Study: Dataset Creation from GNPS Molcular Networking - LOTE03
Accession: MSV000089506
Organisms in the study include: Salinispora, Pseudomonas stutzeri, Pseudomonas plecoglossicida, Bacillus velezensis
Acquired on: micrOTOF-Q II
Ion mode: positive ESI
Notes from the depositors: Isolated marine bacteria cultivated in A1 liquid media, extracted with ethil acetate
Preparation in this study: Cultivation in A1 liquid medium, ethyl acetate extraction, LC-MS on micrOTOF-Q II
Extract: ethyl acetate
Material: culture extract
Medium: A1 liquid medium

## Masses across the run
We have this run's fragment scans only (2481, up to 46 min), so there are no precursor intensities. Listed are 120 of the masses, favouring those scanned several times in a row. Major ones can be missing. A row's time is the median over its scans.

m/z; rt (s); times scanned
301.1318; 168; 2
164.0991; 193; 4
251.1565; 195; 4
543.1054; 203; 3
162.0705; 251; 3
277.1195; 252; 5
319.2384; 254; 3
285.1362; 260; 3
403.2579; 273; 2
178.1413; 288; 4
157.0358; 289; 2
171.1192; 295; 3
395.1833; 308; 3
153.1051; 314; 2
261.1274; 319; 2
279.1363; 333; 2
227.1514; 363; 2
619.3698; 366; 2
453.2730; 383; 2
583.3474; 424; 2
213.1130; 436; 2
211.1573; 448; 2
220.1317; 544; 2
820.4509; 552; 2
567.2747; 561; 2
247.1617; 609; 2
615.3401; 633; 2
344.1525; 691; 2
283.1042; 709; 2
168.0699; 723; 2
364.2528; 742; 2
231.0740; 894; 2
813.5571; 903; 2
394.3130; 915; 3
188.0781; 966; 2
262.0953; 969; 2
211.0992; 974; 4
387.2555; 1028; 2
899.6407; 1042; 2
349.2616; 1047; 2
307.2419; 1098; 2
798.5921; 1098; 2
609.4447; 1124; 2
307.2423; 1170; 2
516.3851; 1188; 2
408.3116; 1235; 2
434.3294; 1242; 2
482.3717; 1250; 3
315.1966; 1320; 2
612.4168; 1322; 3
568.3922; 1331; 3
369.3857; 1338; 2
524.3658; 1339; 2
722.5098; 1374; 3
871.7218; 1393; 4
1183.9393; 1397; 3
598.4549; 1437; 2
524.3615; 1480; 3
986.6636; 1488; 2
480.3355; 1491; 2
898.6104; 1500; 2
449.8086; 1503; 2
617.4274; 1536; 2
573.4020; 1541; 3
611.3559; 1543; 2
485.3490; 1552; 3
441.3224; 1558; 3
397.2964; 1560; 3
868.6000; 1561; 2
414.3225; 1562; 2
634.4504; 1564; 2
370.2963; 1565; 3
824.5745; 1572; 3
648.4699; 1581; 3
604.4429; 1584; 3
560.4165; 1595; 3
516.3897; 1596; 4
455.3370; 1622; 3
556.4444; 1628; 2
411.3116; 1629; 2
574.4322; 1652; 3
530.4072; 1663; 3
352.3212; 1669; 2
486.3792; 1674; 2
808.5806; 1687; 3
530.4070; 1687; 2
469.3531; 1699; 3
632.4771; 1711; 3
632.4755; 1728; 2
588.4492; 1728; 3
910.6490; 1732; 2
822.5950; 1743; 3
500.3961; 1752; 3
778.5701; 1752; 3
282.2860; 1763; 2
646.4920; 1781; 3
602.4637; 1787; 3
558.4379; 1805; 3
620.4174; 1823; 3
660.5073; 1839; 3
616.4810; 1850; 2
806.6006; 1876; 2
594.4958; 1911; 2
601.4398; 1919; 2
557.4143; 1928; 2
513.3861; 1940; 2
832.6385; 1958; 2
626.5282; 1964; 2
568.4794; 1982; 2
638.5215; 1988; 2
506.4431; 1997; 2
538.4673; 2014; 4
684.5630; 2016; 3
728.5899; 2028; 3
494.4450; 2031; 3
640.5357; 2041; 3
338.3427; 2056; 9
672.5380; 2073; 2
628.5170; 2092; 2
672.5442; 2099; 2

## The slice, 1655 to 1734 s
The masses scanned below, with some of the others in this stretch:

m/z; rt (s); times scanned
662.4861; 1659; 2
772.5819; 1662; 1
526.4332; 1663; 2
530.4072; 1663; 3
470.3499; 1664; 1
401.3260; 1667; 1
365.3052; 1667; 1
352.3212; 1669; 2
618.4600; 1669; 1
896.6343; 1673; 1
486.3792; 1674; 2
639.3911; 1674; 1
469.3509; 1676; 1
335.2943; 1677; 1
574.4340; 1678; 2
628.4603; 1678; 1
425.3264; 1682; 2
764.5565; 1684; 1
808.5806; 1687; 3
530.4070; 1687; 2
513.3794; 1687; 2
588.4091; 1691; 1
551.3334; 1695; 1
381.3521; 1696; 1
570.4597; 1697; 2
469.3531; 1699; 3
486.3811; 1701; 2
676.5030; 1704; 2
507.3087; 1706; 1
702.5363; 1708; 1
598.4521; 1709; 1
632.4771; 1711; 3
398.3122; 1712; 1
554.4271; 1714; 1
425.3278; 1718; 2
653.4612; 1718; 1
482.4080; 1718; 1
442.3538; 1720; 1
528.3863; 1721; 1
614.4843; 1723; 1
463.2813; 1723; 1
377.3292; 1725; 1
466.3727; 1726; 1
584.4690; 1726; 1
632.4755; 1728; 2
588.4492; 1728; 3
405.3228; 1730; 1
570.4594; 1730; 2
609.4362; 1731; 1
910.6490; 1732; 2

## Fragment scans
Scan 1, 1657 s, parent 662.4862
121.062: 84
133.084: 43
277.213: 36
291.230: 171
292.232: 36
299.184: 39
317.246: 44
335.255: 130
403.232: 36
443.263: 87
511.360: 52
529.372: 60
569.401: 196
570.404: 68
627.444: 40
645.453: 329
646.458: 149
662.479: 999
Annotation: Tentative composition C35H68NO10+.
Annotated peaks:
291.230 C19H31O2+
299.184 C16H27O5+
317.246 C21H33O2+
335.255 C21H35O3+
403.232 C20H35O8+
529.372 C29H53O8+
569.401 C32H57O8+
627.444 C35H63O9+ (loss of H2O + NH3)
645.453 C35H65O10+ (loss of NH3)
662.479 precursor

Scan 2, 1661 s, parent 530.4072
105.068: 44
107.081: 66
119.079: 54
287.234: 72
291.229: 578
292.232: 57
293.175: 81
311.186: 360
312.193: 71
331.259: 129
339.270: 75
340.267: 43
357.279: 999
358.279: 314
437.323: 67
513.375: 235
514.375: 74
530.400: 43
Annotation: Tentative composition C29H56NO7+. This scan alone may not settle the call. Some main peaks are unassigned, so the spectrum may be mixed.

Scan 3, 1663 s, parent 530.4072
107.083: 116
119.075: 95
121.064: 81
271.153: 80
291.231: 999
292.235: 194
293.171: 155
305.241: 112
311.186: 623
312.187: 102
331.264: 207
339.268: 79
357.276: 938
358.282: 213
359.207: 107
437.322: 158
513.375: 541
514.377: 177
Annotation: Tentative composition C29H56NO7+.

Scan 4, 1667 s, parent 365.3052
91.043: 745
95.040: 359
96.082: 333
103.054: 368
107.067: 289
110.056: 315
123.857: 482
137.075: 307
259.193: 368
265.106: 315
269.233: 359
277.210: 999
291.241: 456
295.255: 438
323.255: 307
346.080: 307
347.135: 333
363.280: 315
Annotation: Losses from the precursor: C3H6 to 323.255. By mass alone: 96.082 C6H10N+. No formula scored well. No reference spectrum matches.

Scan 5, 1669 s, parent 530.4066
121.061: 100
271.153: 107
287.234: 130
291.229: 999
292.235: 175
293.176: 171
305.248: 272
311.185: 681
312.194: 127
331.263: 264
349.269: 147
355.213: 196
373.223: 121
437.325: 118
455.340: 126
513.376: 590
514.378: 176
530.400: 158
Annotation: Tentative composition C29H56NO7+.
Annotated peaks:
271.153 C14H23O5+
287.234 C20H31O+
291.229 C19H31O2+
373.223 C19H33O7+
437.325 C26H45O5+
455.340 C26H47O6+ (loss of C3H9NO)
513.376 C29H53O7+ (loss of NH3)
530.400 precursor

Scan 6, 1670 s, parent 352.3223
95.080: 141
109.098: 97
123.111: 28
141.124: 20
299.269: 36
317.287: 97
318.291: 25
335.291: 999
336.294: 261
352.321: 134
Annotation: Ranked ion formulas (unconfirmed): C22H42NO2+, score 0.83. If right, neutral C22H41NO2, [M+H]+. Under C22H42NO2+: assigned product ions: 335.291 C22H39O2+, 317.287 C22H37O+. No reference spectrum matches.

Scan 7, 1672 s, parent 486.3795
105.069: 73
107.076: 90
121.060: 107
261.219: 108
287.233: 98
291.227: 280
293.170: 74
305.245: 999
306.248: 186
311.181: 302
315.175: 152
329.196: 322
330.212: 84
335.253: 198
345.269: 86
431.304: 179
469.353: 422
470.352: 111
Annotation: Losses from the precursor: NH3 to 469.353. No formula scored well. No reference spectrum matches.

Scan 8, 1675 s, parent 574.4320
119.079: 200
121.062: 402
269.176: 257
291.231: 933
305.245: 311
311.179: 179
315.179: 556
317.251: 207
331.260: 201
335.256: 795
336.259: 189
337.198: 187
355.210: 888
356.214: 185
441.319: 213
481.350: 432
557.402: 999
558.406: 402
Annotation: Tentative composition C31H60NO8+.
Annotated peaks:
269.176 C15H25O4+
291.231 C19H31O2+
305.245 C20H33O2+
315.179 C16H27O6+
441.319 C25H45O6+
481.350 C28H49O6+
557.402 C31H57O8+ (loss of NH3)

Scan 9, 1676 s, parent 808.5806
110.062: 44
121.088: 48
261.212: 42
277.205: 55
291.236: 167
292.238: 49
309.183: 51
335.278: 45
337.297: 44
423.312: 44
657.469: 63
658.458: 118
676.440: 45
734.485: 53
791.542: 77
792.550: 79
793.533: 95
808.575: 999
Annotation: By mass alone: 110.062 C6H8NO+. No formula scored well. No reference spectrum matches.

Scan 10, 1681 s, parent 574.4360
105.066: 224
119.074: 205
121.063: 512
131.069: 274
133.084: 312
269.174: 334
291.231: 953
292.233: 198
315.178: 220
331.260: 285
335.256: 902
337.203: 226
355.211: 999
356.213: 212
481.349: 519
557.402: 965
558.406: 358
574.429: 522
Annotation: Tentative composition C31H60NO8+.

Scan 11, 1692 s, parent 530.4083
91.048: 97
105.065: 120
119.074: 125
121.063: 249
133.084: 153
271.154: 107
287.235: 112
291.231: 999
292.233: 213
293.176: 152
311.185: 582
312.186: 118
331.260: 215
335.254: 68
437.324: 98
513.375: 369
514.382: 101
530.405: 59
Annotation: Tentative composition C29H56NO7+.
Annotated peaks:
271.154 C14H23O5+
287.235 C20H31O+
291.231 C19H31O2+
437.324 C26H45O5+
513.375 C29H53O7+ (loss of NH3)
530.405 precursor

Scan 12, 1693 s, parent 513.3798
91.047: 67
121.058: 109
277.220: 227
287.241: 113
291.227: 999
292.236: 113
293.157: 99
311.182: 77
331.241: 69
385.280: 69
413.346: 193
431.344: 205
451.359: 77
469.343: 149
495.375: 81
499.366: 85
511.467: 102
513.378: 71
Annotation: Tentative composition C29H53O7+. Another ion of the same compound would help confirm this. Some main peaks are unassigned, so the spectrum may be mixed.

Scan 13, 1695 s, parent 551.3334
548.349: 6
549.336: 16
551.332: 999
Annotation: Tentative composition C29H52KO7+. Another ion of the same compound would help confirm this.

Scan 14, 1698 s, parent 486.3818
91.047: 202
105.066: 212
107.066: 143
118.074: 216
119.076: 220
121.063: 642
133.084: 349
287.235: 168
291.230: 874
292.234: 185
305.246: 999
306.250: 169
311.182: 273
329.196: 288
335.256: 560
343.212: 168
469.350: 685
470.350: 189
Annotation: Tentative composition C27H52NO6+. Some main peaks are unassigned, so the spectrum may be mixed.

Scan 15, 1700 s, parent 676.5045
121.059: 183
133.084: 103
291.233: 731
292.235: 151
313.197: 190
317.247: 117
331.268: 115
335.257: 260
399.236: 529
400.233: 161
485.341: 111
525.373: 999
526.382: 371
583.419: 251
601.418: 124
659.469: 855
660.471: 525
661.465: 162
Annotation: Tentative composition C36H70NO10+.
Annotated peaks:
291.233 C19H31O2+
313.197 C24H25+
317.247 C21H33O2+
335.257 C21H35O3+
583.419 C33H59O8+
659.469 C36H67O10+ (loss of NH3)
660.471 C35H66NO10+ (loss of CH4)

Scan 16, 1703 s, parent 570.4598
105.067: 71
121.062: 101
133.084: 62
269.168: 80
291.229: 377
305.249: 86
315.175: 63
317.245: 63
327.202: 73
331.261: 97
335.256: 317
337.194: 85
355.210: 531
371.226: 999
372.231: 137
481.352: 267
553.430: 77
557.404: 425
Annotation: Tentative composition C29H64NO9+. This scan alone may not settle the call. Some main peaks are unassigned, so the spectrum may be mixed.

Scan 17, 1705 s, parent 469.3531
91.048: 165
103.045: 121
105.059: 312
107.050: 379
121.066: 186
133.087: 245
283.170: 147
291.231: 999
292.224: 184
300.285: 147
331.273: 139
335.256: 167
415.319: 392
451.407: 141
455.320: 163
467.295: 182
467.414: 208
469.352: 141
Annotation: Losses from the precursor: 3 H2O to 415.319. No formula scored well. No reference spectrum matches.

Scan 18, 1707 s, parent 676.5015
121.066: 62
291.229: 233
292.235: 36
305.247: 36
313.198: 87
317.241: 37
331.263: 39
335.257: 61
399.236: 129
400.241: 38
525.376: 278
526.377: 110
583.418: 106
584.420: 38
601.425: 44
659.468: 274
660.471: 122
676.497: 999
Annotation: Tentative composition C36H70NO10+.
Annotated peaks:
121.066 C8H9O+
291.229 C19H31O2+
305.247 C20H33O2+
331.263 C22H35O2+
335.257 C21H35O3+
583.418 C33H59O8+
601.425 C33H61O9+ (loss of C3H9NO)
659.468 C36H67O10+ (loss of NH3)
676.497 precursor

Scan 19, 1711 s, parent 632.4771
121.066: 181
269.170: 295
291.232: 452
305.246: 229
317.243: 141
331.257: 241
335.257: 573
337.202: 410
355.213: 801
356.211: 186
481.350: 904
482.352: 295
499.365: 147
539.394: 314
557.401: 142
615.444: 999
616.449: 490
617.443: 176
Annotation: Tentative composition C34H66NO9+.
Annotated peaks:
121.066 C8H9O+
291.232 C19H31O2+
305.246 C20H33O2+
335.257 C21H35O3+
337.202 C19H29O5+
499.365 C28H51O7+
539.394 C31H55O7+
557.401 C31H57O8+ (loss of C3H9NO)
615.444 C34H63O9+ (loss of NH3)

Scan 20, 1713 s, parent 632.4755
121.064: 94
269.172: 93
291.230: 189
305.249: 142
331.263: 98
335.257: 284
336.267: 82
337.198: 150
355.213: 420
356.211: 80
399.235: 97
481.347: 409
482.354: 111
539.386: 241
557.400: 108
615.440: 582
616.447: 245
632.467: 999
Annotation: Tentative composition C34H66NO9+.
Annotated peaks:
121.064 C8H9O+
269.172 C15H25O4+
291.230 C19H31O2+
305.249 C20H33O2+
331.263 C22H35O2+
335.257 C21H35O3+
336.267 C24H34N+
557.400 C31H57O8+ (loss of C3H9NO)
615.440 C34H63O9+ (loss of NH3)
616.447 C33H62NO9+ (loss of CH4)

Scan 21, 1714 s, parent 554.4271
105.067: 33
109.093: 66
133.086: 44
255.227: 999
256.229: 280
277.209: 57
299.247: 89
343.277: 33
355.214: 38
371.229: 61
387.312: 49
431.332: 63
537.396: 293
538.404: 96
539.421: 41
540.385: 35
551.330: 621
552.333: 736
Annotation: Ion formula C28H60NO9+; adduct and structure open. This scan alone may not settle the call. Some main peaks are unassigned, so the spectrum may be mixed.

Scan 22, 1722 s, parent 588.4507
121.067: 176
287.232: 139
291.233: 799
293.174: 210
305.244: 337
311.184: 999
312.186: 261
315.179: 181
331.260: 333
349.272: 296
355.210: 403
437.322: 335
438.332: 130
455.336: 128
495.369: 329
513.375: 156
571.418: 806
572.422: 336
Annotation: Tentative composition C32H62NO8+.
Annotated peaks:
121.067 C8H9O+
291.233 C19H31O2+
293.174 C17H25O4+
305.244 C20H33O2+
311.184 C17H27O5+
315.179 C16H27O6+
455.336 C26H47O6+
495.369 C29H51O6+
513.375 C29H53O7+ (loss of C3H9NO)
571.418 C32H59O8+ (loss of NH3)

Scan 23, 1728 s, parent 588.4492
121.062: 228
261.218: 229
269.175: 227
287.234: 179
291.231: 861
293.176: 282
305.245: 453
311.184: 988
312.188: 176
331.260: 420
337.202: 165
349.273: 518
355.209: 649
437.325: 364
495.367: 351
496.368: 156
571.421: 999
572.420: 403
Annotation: Losses from the precursor: NH3 to 571.421. No formula scored well. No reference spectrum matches.

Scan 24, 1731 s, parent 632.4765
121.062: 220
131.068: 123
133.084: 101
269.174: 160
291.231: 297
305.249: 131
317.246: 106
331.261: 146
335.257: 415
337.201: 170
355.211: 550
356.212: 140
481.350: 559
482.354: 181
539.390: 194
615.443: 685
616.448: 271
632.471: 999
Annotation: Tentative composition C34H66NO9+.
Annotated peaks:
269.174 C15H25O4+
291.231 C19H31O2+
305.249 C20H33O2+
317.246 C21H33O2+
331.261 C22H35O2+
335.257 C21H35O3+
337.201 C19H29O5+
539.390 C31H55O7+
615.443 C34H63O9+ (loss of NH3)
632.471 precursor

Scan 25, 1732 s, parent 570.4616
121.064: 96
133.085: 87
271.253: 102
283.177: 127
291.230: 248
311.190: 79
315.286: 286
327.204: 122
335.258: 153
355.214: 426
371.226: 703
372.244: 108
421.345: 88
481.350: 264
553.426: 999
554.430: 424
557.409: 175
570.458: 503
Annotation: Tentative composition C29H64NO9+. Class: Organooxygen compounds. This scan alone may not settle the call.
Annotated peaks:
121.064 C8H9O+
133.085 C6H13O3+
283.177 C12H27O7+
291.230 C19H31O2+
327.204 C14H31O8+
371.226 C16H35O9+
553.426 C29H61O9+ (loss of NH3)
570.458 precursor

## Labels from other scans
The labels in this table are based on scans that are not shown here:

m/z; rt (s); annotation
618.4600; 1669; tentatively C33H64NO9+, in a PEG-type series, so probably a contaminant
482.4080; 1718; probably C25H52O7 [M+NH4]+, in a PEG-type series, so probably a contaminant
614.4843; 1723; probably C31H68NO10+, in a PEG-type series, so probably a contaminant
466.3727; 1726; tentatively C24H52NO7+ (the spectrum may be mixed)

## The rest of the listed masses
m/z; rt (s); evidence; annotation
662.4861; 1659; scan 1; tentatively C35H68NO10+, in a PEG-type series, so probably a contaminant
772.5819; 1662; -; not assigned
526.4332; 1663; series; probably an ethoxylated polymer, one of a series 44.026 Da apart in neutral mass
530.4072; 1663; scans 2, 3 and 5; tentatively C29H56NO7+ (the spectrum may be mixed), in a PEG-type series, so probably a contaminant
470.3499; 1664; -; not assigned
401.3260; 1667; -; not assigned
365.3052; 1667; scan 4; not assigned
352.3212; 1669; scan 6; not assigned
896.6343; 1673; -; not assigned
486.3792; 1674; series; probably an ethoxylated polymer, one of a series 44.026 Da apart in neutral mass
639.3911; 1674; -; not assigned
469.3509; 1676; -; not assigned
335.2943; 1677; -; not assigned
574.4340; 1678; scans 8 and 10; tentatively C31H60NO8+, in a PEG-type series, so probably a contaminant
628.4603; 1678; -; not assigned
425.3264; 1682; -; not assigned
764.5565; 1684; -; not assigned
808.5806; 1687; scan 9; not assigned
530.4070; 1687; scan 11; tentatively C29H56NO7+, in a PEG-type series, so probably a contaminant
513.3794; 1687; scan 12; tentatively C29H53O7+ (the spectrum may be mixed)
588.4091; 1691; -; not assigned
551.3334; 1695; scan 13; tentatively C29H52KO7+
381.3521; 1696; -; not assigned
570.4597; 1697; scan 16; tentatively C29H64NO9+ (the spectrum may be mixed), in a PEG-type series, so probably a contaminant
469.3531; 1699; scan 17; not assigned
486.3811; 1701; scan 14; tentatively C27H52NO6+ (the spectrum may be mixed), in a PEG-type series, so probably a contaminant
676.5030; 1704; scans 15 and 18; tentatively C36H70NO10+, in a PEG-type series, so probably a contaminant
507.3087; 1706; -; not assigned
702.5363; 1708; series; probably an ethoxylated polymer, one of a series 44.026 Da apart in neutral mass
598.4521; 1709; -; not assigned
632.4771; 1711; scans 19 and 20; tentatively C34H66NO9+, in a PEG-type series, so probably a contaminant
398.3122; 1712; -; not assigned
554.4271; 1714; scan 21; probably C28H60NO9+ (the spectrum may be mixed)
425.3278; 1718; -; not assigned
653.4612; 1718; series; probably an ethoxylated polymer, one of a series 44.026 Da apart in neutral mass
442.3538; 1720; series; probably an ethoxylated polymer, one of a series 44.026 Da apart in neutral mass
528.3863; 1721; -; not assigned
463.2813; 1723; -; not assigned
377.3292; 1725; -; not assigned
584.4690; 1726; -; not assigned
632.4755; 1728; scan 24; tentatively C34H66NO9+, in a PEG-type series, so probably a contaminant
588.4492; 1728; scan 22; tentatively C32H62NO8+, in a PEG-type series, so probably a contaminant
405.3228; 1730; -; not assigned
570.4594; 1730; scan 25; tentatively C29H64NO9+, in a PEG-type series, so probably a contaminant
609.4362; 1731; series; probably an ethoxylated polymer, one of a series 44.026 Da apart in neutral mass
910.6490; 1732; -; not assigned